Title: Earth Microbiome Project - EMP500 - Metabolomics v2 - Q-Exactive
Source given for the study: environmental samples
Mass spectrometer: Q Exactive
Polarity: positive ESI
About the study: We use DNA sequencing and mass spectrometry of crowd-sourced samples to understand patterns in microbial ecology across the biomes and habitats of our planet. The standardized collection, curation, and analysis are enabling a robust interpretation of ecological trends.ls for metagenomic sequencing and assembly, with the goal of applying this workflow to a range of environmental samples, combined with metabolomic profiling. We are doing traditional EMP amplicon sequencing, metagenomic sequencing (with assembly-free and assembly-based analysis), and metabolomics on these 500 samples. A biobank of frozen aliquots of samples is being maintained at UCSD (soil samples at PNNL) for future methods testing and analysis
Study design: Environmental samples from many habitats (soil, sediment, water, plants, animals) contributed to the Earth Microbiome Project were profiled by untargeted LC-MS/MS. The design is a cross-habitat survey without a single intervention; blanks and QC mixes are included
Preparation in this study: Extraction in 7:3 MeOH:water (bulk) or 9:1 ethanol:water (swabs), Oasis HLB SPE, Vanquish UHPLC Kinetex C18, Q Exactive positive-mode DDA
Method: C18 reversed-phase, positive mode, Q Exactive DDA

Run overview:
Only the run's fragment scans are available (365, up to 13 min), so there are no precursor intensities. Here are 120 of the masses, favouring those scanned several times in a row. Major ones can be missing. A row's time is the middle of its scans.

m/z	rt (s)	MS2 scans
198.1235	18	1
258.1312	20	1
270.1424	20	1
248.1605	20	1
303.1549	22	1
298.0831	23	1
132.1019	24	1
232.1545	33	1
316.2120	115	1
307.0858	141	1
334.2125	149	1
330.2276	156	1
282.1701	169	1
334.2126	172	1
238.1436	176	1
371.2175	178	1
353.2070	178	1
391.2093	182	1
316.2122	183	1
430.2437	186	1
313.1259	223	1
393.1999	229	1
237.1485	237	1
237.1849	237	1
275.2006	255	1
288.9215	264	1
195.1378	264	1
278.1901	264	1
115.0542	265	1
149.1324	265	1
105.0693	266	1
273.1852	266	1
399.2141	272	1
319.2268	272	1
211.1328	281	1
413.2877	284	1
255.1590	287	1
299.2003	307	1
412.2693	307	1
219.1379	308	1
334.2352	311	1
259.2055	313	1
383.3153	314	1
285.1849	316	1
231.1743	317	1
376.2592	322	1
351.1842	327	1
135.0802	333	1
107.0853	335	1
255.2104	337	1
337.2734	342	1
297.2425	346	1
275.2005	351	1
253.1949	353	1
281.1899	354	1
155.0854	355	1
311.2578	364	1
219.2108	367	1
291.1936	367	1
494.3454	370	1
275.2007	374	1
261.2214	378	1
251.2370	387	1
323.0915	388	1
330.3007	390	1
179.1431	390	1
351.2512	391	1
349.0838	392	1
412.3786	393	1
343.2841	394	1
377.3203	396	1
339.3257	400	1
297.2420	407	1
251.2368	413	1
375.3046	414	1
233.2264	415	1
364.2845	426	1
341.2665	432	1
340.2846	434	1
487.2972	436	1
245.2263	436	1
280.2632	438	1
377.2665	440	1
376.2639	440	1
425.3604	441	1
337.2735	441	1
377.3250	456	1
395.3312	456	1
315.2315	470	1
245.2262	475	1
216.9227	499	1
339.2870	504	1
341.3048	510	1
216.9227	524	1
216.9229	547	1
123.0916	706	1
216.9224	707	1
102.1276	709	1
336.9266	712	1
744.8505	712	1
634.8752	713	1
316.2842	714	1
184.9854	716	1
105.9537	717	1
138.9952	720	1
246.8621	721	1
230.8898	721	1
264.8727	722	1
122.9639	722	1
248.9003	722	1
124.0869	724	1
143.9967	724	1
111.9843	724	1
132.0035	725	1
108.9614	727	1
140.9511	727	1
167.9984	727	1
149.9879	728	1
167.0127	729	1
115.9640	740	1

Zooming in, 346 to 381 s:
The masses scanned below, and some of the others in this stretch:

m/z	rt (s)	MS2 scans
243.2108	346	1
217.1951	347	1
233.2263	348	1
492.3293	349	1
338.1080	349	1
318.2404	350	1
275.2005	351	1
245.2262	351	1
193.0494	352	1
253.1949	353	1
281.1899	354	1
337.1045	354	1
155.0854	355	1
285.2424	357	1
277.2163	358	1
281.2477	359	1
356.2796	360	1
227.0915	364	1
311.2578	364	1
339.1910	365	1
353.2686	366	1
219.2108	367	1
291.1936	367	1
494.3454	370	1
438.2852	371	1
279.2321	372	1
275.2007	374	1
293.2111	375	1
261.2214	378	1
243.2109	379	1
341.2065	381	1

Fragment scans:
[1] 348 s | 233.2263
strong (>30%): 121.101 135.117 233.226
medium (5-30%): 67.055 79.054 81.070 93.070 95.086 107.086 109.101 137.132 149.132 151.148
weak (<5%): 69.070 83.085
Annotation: The ion is C17H29+.
Assigned peaks: 233.226: C17H29+ (precursor); 151.148: C11H19+ (loss of C6H10); 149.132: C11H17+ (loss of C6H12); 137.132: C10H17+ (loss of C7H12); 135.117: C10H15+ (loss of C7H14); 121.101: C9H13+; 109.101: C8H13+; 107.086: C8H11+; 95.086: C7H11+; 93.070: C7H9+; 81.070: C6H9+; 79.054: C6H7+; 69.070: C5H9+; 67.055: C5H7+

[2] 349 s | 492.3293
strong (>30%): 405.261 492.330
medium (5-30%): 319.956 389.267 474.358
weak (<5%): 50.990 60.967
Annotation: Ion formula probably C26H47NNaO6+.
Assigned peaks: 492.330: C26H47NNaO6+ (precursor); 405.261: C22H38NaO5+ (loss of C4H9NO); 389.267: C22H38NaO4+

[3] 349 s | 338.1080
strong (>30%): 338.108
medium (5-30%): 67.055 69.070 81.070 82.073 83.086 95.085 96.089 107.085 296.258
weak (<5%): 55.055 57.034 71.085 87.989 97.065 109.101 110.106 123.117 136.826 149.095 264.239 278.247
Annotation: Ion formula probably C18H18NaO5+. What was isolated is the M+1 isotope of that ion.

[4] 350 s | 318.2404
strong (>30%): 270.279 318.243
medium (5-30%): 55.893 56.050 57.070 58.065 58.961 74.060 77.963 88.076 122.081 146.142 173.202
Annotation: Ion formula probably C18H33NNaO2+. Another ion of the same compound would help confirm this.

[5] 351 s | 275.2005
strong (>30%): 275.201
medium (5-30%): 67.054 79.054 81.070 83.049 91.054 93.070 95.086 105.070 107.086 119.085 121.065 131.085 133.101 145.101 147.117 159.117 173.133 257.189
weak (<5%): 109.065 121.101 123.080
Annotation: The ion is C18H27O2+. Likely class: Fatty Acyls.
Assigned peaks: 275.201: C18H27O2+ (precursor); 257.189: C18H25O+ (loss of H2O); 173.133: C13H17+; 159.117: C12H15+; 147.117: C11H15+; 145.101: C11H13+; 133.101: C10H13+; 131.085: C10H11+; 123.080: C8H11O+; 121.101: C9H13+; 121.065: C8H9O+; 119.085: C9H11+; 109.065: C7H9O+; 107.086: C8H11+; 105.070: C8H9+; 95.086: C7H11+; 93.070: C7H9+; 91.054: C7H7+; 83.049: C5H7O+; 81.070: C6H9+; 79.054: C6H7+; 67.054: C5H7+

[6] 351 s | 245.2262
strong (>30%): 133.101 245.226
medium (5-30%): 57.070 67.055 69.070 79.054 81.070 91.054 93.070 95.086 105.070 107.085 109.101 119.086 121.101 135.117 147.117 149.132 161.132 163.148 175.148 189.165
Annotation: The ion is C18H29+.
Assigned peaks: 245.226: C18H29+ (precursor); 189.165: C14H21+ (loss of C4H8); 175.148: C13H19+ (loss of C5H10); 163.148: C12H19+ (loss of C6H10); 161.132: C12H17+ (loss of C6H12); 149.132: C11H17+ (loss of C7H12); 147.117: C11H15+ (loss of C7H14); 135.117: C10H15+; 133.101: C10H13+; 121.101: C9H13+; 119.086: C9H11+; 109.101: C8H13+; 107.085: C8H11+; 105.070: C8H9+; 95.086: C7H11+; 93.070: C7H9+; 91.054: C7H7+; 81.070: C6H9+; 79.054: C6H7+; 69.070: C5H9+; 67.055: C5H7+; 57.070: C4H9+

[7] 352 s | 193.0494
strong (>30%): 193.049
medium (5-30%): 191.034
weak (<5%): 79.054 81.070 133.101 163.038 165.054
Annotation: The ion is C10H9O4+.

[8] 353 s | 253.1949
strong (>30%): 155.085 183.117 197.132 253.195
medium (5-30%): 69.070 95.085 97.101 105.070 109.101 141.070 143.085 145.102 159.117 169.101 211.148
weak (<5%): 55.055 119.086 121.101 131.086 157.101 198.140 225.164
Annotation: The ion is C19H25+.
Assigned peaks: 253.195: C19H25+ (precursor); 225.164: C17H21+ (loss of C2H4); 211.148: C16H19+ (loss of C3H6); 197.132: C15H17+ (loss of C4H8); 183.117: C14H15+ (loss of C5H10); 169.101: C13H13+ (loss of C6H12); 159.117: C12H15+ (loss of C7H10); 157.101: C12H13+ (loss of C7H12); 155.085: C12H11+ (loss of C7H14); 145.102: C11H13+; 143.085: C11H11+; 141.070: C11H9+; 119.086: C9H11+; 109.101: C8H13+; 105.070: C8H9+; 97.101: C7H13+; 95.085: C7H11+; 69.070: C5H9+; 55.055: C4H7+

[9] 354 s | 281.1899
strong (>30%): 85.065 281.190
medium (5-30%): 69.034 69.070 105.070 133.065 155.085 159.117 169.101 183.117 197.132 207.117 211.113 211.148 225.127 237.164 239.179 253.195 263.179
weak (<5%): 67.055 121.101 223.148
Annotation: The ion is C20H25O+.
Assigned peaks: 281.190: C20H25O+ (precursor); 263.179: C20H23+ (loss of H2O); 253.195: C19H25+ (loss of CO); 239.179: C18H23+ (loss of C2H2O); 237.164: C18H21+ (loss of C2H4O); 225.127: C16H17O+ (loss of C4H8); 223.148: C17H19+ (loss of C3H6O); 211.148: C16H19+ (loss of C4H6O); 211.113: C15H15O+ (loss of C5H10); 207.117: C16H15+ (loss of C4H10O); 197.132: C15H17+ (loss of C5H8O); 183.117: C14H15+ (loss of C6H10O); 169.101: C13H13+; 159.117: C12H15+; 155.085: C12H11+; 133.065: C9H9O+; 121.101: C9H13+; 105.070: C8H9+; 85.065: C5H9O+; 69.070: C5H9+; 69.034: C4H5O+; 67.055: C5H7+

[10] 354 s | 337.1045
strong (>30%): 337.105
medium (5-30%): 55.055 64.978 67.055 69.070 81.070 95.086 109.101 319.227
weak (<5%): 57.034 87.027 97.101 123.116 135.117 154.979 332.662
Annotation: Ion formula probably C18H18NaO5+.
Assigned peaks: 337.105: C18H18NaO5+ (precursor); 135.117: C10H15+; 109.101: C8H13+; 97.101: C7H13+; 95.086: C7H11+; 81.070: C6H9+; 69.070: C5H9+; 67.055: C5H7+; 57.034: C3H5O+; 55.055: C4H7+

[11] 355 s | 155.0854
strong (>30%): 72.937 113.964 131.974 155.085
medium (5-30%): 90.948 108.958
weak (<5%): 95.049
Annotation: Ion formula probably C12H11+. May be an in-source fragment. Some main peaks are unassigned, so the spectrum may be mixed.

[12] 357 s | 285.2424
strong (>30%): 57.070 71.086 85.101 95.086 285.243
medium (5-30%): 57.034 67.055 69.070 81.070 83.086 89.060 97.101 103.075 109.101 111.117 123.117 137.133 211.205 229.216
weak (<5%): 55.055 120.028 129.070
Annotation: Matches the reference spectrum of MG 14:0: C17H34O4, ion [M+H-H2O]+. (monoacylglycerol).
Assigned peaks: 285.243: C17H33O3+ (precursor); 229.216: C14H29O2+ (loss of C3H4O); 211.205: C14H27O+ (loss of C3H6O2); 137.133: C10H17+; 123.117: C9H15+; 111.117: C8H15+; 109.101: C8H13+; 103.075: C5H11O2+; 97.101: C7H13+; 95.086: C7H11+; 85.101: C6H13+; 83.086: C6H11+; 81.070: C6H9+; 71.086: C5H11+; 69.070: C5H9+; 67.055: C5H7+; 57.070: C4H9+; 57.034: C3H5O+; 55.055: C4H7+

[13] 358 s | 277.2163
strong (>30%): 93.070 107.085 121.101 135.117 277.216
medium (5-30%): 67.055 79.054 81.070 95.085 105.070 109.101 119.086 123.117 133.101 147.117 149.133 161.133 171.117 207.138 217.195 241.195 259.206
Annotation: The ion is C18H29O2+.
Assigned peaks: 277.216: C18H29O2+ (precursor); 259.206: C18H27O+ (loss of H2O); 241.195: C18H25+ (loss of 2 H2O); 217.195: C16H25+ (loss of C2H4O2); 207.138: C13H19O2+ (loss of C5H10); 161.133: C12H17+; 149.133: C11H17+; 147.117: C11H15+; 135.117: C10H15+; 133.101: C10H13+; 123.117: C9H15+; 121.101: C9H13+; 119.086: C9H11+; 109.101: C8H13+; 107.085: C8H11+; 105.070: C8H9+; 95.085: C7H11+; 93.070: C7H9+; 81.070: C6H9+; 79.054: C6H7+; 67.055: C5H7+

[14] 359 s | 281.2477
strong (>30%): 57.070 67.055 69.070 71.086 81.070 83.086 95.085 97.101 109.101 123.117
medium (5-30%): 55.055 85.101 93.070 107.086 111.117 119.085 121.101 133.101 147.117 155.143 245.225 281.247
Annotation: The ion is C18H33O2+. Likely class: Fatty Acyls.
Assigned peaks: 281.247: C18H33O2+ (precursor); 155.143: C10H19O+; 147.117: C11H15+; 133.101: C10H13+; 123.117: C9H15+; 121.101: C9H13+; 119.085: C9H11+; 111.117: C8H15+; 109.101: C8H13+; 107.086: C8H11+; 97.101: C7H13+; 95.085: C7H11+; 93.070: C7H9+; 85.101: C6H13+; 83.086: C6H11+; 81.070: C6H9+; 71.086: C5H11+; 69.070: C5H9+; 67.055: C5H7+; 57.070: C4H9+; 55.055: C4H7+

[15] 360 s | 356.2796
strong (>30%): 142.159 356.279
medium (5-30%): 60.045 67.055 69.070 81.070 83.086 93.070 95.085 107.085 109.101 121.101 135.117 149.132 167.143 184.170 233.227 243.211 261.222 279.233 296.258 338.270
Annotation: Likely formula C20H37NO4 ([M+H]+, ion C20H38NO4+).
Assigned peaks: 356.279: C20H38NO4+ (precursor); 296.258: C18H34NO2+ (loss of C2H4O2); 279.233: C18H31O2+ (loss of C2H7NO2); 261.222: C18H29O+; 243.211: C18H27+; 233.227: C17H29+; 184.170: C11H22NO+; 167.143: C11H19O+; 149.132: C11H17+; 142.159: C9H20N+; 135.117: C10H15+; 121.101: C9H13+; 109.101: C8H13+; 107.085: C8H11+; 95.085: C7H11+; 93.070: C7H9+; 83.086: C6H11+; 81.070: C6H9+; 69.070: C5H9+; 67.055: C5H7+; 60.045: C2H6NO+

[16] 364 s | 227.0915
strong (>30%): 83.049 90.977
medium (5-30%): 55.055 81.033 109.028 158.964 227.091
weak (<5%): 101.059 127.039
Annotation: The ion is C11H15O5+.

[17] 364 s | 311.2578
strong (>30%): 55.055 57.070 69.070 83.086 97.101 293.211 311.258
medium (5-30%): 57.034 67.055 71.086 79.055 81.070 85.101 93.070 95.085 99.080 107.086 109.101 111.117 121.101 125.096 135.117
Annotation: The ion is C19H35O3+. Likely class: Glycerolipids.
Assigned peaks: 311.258: C19H35O3+ (precursor); 135.117: C10H15+; 125.096: C8H13O+; 121.101: C9H13+; 111.117: C8H15+; 109.101: C8H13+; 107.086: C8H11+; 99.080: C6H11O+; 97.101: C7H13+; 95.085: C7H11+; 93.070: C7H9+; 85.101: C6H13+; 83.086: C6H11+; 81.070: C6H9+; 79.055: C6H7+; 71.086: C5H11+; 69.070: C5H9+; 67.055: C5H7+; 57.070: C4H9+; 57.034: C3H5O+; 55.055: C4H7+

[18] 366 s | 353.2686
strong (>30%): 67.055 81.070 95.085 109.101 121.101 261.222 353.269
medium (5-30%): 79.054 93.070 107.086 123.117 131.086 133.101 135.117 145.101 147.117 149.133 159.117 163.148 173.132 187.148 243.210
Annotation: Tentatively the lipid MG 18:3 (C21H36O4, [M+H]+).
Assigned peaks: 353.269: C21H37O4+ (precursor); 261.222: C18H29O+ (loss of C3H8O3); 243.210: C18H27+; 187.148: C14H19+; 173.132: C13H17+; 163.148: C12H19+; 159.117: C12H15+; 149.133: C11H17+; 147.117: C11H15+; 145.101: C11H13+; 135.117: C10H15+; 133.101: C10H13+; 131.086: C10H11+; 123.117: C9H15+; 121.101: C9H13+; 109.101: C8H13+; 107.086: C8H11+; 95.085: C7H11+; 93.070: C7H9+; 81.070: C6H9+; 79.054: C6H7+; 67.055: C5H7+

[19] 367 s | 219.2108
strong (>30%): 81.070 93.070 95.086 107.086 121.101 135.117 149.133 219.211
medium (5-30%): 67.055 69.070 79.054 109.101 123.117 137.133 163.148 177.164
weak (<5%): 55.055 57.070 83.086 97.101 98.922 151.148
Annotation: The ion is C16H27+.
Assigned peaks: 219.211: C16H27+ (precursor); 177.164: C13H21+ (loss of C3H6); 163.148: C12H19+ (loss of C4H8); 149.133: C11H17+ (loss of C5H10); 137.133: C10H17+ (loss of C6H10); 135.117: C10H15+ (loss of C6H12); 123.117: C9H15+ (loss of C7H12); 121.101: C9H13+ (loss of C7H14); 109.101: C8H13+; 107.086: C8H11+; 97.101: C7H13+; 95.086: C7H11+; 93.070: C7H9+; 83.086: C6H11+; 81.070: C6H9+; 79.054: C6H7+; 69.070: C5H9+; 67.055: C5H7+; 57.070: C4H9+

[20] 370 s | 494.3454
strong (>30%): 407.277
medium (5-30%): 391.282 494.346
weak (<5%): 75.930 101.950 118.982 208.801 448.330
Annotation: Ion formula probably C26H49NNaO6+. This scan alone may not settle the call.
Assigned peaks: 494.346: C26H49NNaO6+ (precursor); 407.277: C22H40NaO5+ (loss of C4H9NO); 391.282: C22H40NaO4+

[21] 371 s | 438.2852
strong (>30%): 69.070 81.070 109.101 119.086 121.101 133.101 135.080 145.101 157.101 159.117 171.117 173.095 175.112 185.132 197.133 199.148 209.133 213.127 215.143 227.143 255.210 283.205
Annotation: Likely formula C24H36O6 ([M+NH4]+, ion C24H40NO6+).
Assigned peaks: 255.210: C19H27+; 227.143: C16H19O+; 215.143: C15H19O+; 213.127: C15H17O+; 209.133: C16H17+; 199.148: C15H19+; 197.133: C15H17+; 185.132: C14H17+; 175.112: C12H15O+; 173.095: C12H13O+; 171.117: C13H15+; 159.117: C12H15+; 157.101: C12H13+; 145.101: C11H13+; 135.080: C9H11O+; 133.101: C10H13+; 121.101: C9H13+; 119.086: C9H11+; 109.101: C8H13+; 81.070: C6H9+; 69.070: C5H9+

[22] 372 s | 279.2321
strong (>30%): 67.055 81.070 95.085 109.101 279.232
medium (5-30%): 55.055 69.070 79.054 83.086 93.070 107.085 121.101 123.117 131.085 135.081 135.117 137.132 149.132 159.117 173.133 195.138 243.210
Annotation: The ion is C18H31O2+. Likely class: Fatty Acyls.
Assigned peaks: 279.232: C18H31O2+ (precursor); 243.210: C18H27+ (loss of 2 H2O); 195.138: C12H19O2+ (loss of C6H12); 149.132: C11H17+; 137.132: C10H17+; 135.117: C10H15+; 135.081: C9H11O+; 131.085: C10H11+; 123.117: C9H15+; 121.101: C9H13+; 109.101: C8H13+; 107.085: C8H11+; 95.085: C7H11+; 93.070: C7H9+; 83.086: C6H11+; 81.070: C6H9+; 79.054: C6H7+; 69.070: C5H9+; 67.055: C5H7+; 55.055: C4H7+

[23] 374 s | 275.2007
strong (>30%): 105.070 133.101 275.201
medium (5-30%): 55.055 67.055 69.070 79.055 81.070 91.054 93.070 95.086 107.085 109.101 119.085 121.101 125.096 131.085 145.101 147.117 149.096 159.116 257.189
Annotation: The ion is C18H27O2+. Likely class: Fatty Acyls.
Assigned peaks: 275.201: C18H27O2+ (precursor); 257.189: C18H25O+ (loss of H2O); 159.116: C12H15+; 149.096: C10H13O+; 147.117: C11H15+; 145.101: C11H13+; 133.101: C10H13+; 131.085: C10H11+; 125.096: C8H13O+; 121.101: C9H13+; 119.085: C9H11+; 109.101: C8H13+; 107.085: C8H11+; 105.070: C8H9+; 95.086: C7H11+; 93.070: C7H9+; 91.054: C7H7+; 81.070: C6H9+; 79.055: C6H7+; 69.070: C5H9+; 67.055: C5H7+; 55.055: C4H7+

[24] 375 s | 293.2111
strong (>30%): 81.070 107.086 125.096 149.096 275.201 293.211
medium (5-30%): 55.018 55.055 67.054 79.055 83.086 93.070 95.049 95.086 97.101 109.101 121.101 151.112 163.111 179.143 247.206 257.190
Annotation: The ion is C18H29O3+. Likely class: Fatty Acyls.
Assigned peaks: 293.211: C18H29O3+ (precursor); 275.201: C18H27O2+ (loss of H2O); 257.190: C18H25O+ (loss of 2 H2O); 247.206: C17H27O+ (loss of CH2O2); 179.143: C12H19O+; 163.111: C11H15O+; 151.112: C10H15O+; 149.096: C10H13O+; 125.096: C8H13O+; 121.101: C9H13+; 109.101: C8H13+; 107.086: C8H11+; 97.101: C7H13+; 95.086: C7H11+; 95.049: C6H7O+; 93.070: C7H9+; 83.086: C6H11+; 81.070: C6H9+; 79.055: C6H7+; 67.054: C5H7+; 55.055: C4H7+; 55.018: C3H3O+

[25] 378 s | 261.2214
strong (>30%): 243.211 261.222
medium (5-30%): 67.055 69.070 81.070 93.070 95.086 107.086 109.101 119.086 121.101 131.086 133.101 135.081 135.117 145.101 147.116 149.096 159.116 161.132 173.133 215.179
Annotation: Tentatively the lipid FA 18:3 (C18H30O2, [M+H-H2O]+).
Assigned peaks: 261.222: C18H29O+ (precursor); 243.211: C18H27+ (loss of H2O); 215.179: C16H23+ (loss of C2H6O); 173.133: C13H17+ (loss of C5H12O); 161.132: C12H17+; 159.116: C12H15+; 149.096: C10H13O+; 147.116: C11H15+; 145.101: C11H13+; 135.117: C10H15+; 135.081: C9H11O+; 133.101: C10H13+; 131.086: C10H11+; 121.101: C9H13+; 119.086: C9H11+; 109.101: C8H13+; 107.086: C8H11+; 95.086: C7H11+; 93.070: C7H9+; 81.070: C6H9+; 69.070: C5H9+; 67.055: C5H7+

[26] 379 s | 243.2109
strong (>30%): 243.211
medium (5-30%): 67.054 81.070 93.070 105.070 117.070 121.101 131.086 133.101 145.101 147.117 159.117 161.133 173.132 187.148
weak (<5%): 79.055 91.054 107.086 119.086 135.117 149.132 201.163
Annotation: Elutes with scan 25, and the two masses fit one molecule, C18H30O2, as [M+H-H2O]+ there and [M+H-2H2O]+ here. So this ion is probably C18H27+.
Ranked candidates for C18H28O [M+H-H2O]+: CCC=CCC=CCC=CC=CC(O)CC=CCC (in silico): 4%; CCC=CCC=CC=CC(O)CC=CCC=CCC (in silico): 3%; CCC=CCC=CCC=CCC=CC=CC(O)CC (in silico): 3%; other: 90%
Assigned peaks: 243.211: C18H27+ (precursor); 201.163: C15H21+ (loss of C3H6); 187.148: C14H19+ (loss of C4H8); 173.132: C13H17+ (loss of C5H10); 161.133: C12H17+ (loss of C6H10); 159.117: C12H15+ (loss of C6H12); 149.132: C11H17+ (loss of C7H10); 147.117: C11H15+ (loss of C7H12); 145.101: C11H13+ (loss of C7H14); 135.117: C10H15+; 133.101: C10H13+; 131.086: C10H11+; 121.101: C9H13+; 119.086: C9H11+; 117.070: C9H9+; 107.086: C8H11+; 105.070: C8H9+; 93.070: C7H9+; 91.054: C7H7+; 81.070: C6H9+; 79.055: C6H7+; 67.054: C5H7+

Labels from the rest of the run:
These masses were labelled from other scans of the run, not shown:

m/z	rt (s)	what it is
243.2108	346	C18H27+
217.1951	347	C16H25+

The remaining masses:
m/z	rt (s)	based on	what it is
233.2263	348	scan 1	C17H29+
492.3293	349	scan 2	tentatively C26H47NNaO6+
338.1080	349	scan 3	perhaps an isotope peak of C18H18NaO5+
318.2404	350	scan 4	tentatively C18H33NNaO2+
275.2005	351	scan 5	C18H27O2+
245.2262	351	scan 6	C18H29+
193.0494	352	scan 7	probably C10H9O4+
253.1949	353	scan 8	C19H25+
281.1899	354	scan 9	C20H25O+
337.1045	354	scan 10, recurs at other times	tentatively C18H18NaO5+ (perhaps background, or a peak's tail)
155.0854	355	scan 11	tentatively C12H11+ (the spectrum may be mixed)
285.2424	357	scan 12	putatively MG 14:0, C17H34O4 [M+H-H2O]+
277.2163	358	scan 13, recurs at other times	C18H29O2+ (perhaps background, or a peak's tail)
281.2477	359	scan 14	C18H33O2+
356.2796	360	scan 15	probably C20H37NO4 [M+H]+
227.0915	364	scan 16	probably C11H15O5+
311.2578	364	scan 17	C19H35O3+
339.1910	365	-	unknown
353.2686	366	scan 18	tentatively MG 18:3, C21H36O4 [M+H]+
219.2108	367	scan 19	C16H27+
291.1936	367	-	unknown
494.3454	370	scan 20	tentatively C26H49NNaO6+
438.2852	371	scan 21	probably C24H36O6 [M+NH4]+
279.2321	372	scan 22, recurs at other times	C18H31O2+ (perhaps background, or a peak's tail)
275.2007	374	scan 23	C18H27O2+
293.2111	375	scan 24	C18H29O3+
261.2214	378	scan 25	tentatively FA 18:3, C18H30O2 [M+H-H2O]+
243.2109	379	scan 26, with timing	probably [M+H-2H2O]+ of the molecule that gives 261.2214 (tentatively FA 18:3)
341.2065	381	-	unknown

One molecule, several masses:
- At 378 s, 2 masses probably come from one molecule, tentatively FA 18:3 (C18H30O2): 261.2214 [M+H-H2O]+ and 243.2109 [M+H-2H2O]+.